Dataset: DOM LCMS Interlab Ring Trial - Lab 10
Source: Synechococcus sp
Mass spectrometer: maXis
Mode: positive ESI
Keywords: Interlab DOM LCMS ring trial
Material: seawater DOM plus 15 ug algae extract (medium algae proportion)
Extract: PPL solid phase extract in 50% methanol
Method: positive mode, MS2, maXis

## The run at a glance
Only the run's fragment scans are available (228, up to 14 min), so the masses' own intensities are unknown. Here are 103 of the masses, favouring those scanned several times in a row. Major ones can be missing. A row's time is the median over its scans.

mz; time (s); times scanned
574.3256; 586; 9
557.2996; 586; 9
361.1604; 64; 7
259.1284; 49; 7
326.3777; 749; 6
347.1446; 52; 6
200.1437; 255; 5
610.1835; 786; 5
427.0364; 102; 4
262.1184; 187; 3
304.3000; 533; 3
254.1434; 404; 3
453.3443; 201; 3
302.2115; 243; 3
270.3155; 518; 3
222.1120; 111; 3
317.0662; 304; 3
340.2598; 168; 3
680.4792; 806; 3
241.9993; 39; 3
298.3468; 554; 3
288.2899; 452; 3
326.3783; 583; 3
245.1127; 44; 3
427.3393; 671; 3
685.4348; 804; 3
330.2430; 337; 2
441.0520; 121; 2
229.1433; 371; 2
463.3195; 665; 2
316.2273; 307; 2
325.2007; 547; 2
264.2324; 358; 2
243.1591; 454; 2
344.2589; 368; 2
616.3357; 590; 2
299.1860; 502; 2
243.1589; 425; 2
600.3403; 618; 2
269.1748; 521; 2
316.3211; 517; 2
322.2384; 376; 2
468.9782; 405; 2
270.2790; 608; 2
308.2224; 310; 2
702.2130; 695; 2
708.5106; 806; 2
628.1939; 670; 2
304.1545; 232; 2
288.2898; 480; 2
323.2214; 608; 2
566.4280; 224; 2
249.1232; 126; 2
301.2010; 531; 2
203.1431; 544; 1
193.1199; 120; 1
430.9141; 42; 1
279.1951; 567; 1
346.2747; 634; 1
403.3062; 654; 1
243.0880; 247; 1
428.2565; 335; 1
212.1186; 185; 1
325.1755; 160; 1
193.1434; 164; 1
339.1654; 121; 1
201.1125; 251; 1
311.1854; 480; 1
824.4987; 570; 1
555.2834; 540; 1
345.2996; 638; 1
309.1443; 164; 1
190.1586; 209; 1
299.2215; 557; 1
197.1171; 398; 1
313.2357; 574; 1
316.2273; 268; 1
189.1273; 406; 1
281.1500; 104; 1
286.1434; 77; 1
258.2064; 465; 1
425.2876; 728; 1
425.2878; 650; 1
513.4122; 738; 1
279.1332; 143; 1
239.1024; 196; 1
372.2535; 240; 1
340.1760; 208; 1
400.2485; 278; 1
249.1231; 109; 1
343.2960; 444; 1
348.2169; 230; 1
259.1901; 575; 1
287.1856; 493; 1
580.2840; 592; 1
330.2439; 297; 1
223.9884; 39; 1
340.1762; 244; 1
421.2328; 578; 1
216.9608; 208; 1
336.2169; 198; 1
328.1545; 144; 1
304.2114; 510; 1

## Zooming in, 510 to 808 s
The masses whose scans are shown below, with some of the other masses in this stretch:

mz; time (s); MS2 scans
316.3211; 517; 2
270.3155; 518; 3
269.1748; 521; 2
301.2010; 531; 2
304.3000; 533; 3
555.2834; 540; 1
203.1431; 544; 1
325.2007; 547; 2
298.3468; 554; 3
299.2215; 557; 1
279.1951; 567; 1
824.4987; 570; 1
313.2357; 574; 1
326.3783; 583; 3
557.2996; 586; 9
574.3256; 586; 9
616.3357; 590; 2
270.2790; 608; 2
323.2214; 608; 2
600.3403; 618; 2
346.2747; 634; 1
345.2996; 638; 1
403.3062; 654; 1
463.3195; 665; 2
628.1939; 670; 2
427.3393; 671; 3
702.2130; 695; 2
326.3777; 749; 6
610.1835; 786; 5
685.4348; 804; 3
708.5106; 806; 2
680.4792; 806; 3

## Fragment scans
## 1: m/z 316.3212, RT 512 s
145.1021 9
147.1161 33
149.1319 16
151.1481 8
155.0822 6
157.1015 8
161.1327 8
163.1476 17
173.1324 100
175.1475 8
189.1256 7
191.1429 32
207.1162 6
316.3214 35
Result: Composition C19H42NO2+; not identified further. A better scan would help confirm this.

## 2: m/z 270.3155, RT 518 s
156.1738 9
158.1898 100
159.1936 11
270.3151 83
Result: Likely Dimethyldioctylammonium, CCCCCCCC[N+](C)(C)CCCCCCCC (C18H40N, [M]+). Class: Organonitrogen compounds.
Ranked candidates for C18H40N [M]+:
Dimethyldioctylammonium, CCCCCCCC[N+](C)(C)CCCCCCCC 0.83
not listed 0.17
Assigned peaks:
270.3151: C18H40N+ (precursor)
158.1898: C10H24N+
156.1738: C10H22N+

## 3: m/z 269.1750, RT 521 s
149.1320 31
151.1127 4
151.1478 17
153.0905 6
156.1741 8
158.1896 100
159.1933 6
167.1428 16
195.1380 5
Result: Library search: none. No confident formula. Fragments with one fitting formula: 167.1428 C11H19O+, 151.1478 C11H19+, 149.1320 C11H17+.

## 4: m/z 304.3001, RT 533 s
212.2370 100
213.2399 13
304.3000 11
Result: Composition C21H38N+; not identified further. Class: Benzene and substituted derivatives. A better scan would help confirm this.
Assigned peaks:
304.3000: C21H38N+ (precursor)
212.2370: C14H30N+ (loss of C7H8)

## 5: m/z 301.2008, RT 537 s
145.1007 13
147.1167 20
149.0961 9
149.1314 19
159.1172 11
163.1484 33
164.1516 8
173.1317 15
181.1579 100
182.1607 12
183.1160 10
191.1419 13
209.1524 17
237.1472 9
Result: Likely formula C16H28O5 ([M+H]+, ion C16H29O5+).
Assigned peaks:
237.1472: C14H21O3+
209.1524: C13H21O2+ (loss of C3H8O3)
191.1419: C13H19O+
183.1160: C14H15+
181.1579: C12H21O+
173.1317: C13H17+
163.1484: C12H19+
159.1172: C12H15+
149.1314: C11H17+
149.0961: C10H13O+
147.1167: C11H15+
145.1007: C11H13+

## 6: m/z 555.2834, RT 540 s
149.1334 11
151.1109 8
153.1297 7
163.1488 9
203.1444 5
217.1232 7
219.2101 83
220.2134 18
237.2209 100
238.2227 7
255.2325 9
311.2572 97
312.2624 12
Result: A weak lead: SQMG 16:1, C25H46O11S, [M+H]+.
Assigned peaks:
311.2572: C19H35O3+
237.2209: C16H29O+
219.2101: C16H27+
151.1109: C10H15O+

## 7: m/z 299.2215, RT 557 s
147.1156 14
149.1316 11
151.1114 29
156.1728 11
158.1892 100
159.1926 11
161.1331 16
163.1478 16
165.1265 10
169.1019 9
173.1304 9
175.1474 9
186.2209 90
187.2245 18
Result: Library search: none. No confident formula. Fragments with one fitting formula: 163.1478 C12H19+, 158.1892 C10H24N+, 151.1114 C10H15O+, 149.1316 C11H17+.

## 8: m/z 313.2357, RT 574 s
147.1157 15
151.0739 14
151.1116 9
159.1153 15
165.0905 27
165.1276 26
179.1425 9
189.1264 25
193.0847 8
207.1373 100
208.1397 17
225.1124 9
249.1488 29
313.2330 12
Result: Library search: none. Candidate ion formulas, none certain: C18H33O4+ 0.09. Fragments with one fitting formula: 165.1276 C11H17O+, 151.1116 C10H15O+.

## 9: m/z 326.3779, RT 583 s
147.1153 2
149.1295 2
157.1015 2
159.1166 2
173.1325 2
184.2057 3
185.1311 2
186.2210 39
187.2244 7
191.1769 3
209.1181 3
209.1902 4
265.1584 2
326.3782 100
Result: Tentatively Didecyl-dimethylammonium, CCCCCCCCCC[N+](C)(C)CCCCCCCCCC or a related isomer (C22H48N, [M]+). Class: Organonitrogen compounds.
Assigned peaks:
326.3782: C22H48N+ (precursor)
186.2210: C12H28N+
184.2057: C12H26N+

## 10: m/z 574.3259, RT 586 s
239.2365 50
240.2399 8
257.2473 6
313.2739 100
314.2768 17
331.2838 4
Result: A weak lead: SQMG 16:0, C25H48O11S, [M+NH4]+.
Assigned peaks:
331.2838: C19H39O4+
313.2739: C19H37O3+
257.2473: C16H33O2+
239.2365: C16H31O+

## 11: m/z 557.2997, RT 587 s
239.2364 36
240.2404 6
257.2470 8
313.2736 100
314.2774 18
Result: Elutes with scan 10, and together they fit one molecule, C25H48O11S, as [M+NH4]+ there and [M+H]+ here. A weak lead: SQMG 16:0, C25H48O11S, [M+H]+.
Assigned peaks:
313.2736: C19H37O3+
257.2470: C16H33O2+
239.2364: C16H31O+

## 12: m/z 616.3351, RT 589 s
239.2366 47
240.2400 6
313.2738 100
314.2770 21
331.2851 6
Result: Tentative composition C27H54NO12S+.
Assigned peaks:
313.2738: C19H37O3+
239.2366: C16H31O+

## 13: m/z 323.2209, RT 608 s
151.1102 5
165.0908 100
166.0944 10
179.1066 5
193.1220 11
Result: Likely formula C19H30O4 ([M+H]+, ion C19H31O4+).
Assigned peaks:
193.1220: C12H17O2+
179.1066: C11H15O2+
165.0908: C10H13O2+

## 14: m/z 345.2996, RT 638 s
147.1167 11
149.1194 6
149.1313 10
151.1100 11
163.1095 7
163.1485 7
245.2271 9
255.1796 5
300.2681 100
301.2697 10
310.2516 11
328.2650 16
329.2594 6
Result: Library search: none. No confident formula.

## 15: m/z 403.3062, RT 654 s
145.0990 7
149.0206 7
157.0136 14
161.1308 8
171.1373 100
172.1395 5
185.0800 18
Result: Likely Triethylene glycol bis(2-ethylhexanoate), CCCCC(CC)C(=O)OCCOCCOCCOC(=O)C(CC)CCCC (C22H42O6, [M+H]+).
Ranked candidates for C22H42O6 [M+H]+:
Triethylene glycol bis(2-ethylhexanoate), CCCCC(CC)C(=O)OCCOCCOCCOC(=O)C(CC)CCCC 0.78
not listed 0.22
Assigned peaks:
185.0800: C9H13O4+
171.1373: C10H19O2+

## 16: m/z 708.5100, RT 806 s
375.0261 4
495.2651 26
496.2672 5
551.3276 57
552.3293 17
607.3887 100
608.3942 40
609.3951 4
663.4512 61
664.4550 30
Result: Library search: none. Candidate ion formulas, none certain: C46H66N3O3+ 0.08. Precursor loses C2H7N to 663.4512.

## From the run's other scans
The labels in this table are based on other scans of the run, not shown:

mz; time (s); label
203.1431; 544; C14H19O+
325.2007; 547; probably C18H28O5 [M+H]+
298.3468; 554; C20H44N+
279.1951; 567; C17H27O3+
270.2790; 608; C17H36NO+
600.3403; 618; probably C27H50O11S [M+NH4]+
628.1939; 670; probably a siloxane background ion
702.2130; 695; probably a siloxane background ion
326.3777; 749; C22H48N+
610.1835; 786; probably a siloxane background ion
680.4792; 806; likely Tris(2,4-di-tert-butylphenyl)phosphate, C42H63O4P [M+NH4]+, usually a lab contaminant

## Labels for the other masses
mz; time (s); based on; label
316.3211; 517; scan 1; probably C19H42NO2+
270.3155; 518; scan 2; likely Dimethyldioctylammonium, C18H40N [M]+, usually a lab contaminant
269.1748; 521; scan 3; unknown
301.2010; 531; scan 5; probably C16H28O5 [M+H]+
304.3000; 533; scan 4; probably C21H38N+
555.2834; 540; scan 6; tentatively SQMG 16:1, C25H46O11S [M+H]+
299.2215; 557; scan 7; unknown
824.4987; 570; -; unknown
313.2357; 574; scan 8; unknown
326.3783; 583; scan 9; tentatively Didecyl-dimethylammonium or an isomer, C22H48N [M]+, usually a lab contaminant
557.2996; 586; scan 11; tentatively SQMG 16:0, C25H48O11S [M+H]+
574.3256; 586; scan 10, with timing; probably [M+NH4]+ of the molecule that gives 557.2996 (tentatively SQMG 16:0)
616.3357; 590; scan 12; tentatively C27H54NO12S+
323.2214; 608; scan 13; probably C19H30O4 [M+H]+
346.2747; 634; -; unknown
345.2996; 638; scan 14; unknown
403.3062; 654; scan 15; likely Triethylene glycol bis(2-ethylhexanoate), C22H42O6 [M+H]+, usually a lab contaminant
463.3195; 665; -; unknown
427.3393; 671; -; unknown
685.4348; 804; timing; probably [M+Na]+ of the molecule that gives 680.4792 (likely Tris(2,4-di-tert-butylphenyl)phosphate), usually a lab contaminant
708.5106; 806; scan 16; unknown

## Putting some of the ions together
- At 586 s, 2 masses probably come from one molecule, tentatively SQMG 16:0 (C25H48O11S): 557.2996 [M+H]+ and 574.3256 [M+NH4]+.
- At 806 s, 2 masses probably come from one molecule, likely Tris(2,4-di-tert-butylphenyl)phosphate (C42H63O4P), usually a lab contaminant: 680.4792 [M+NH4]+ and 685.4348 [M+Na]+.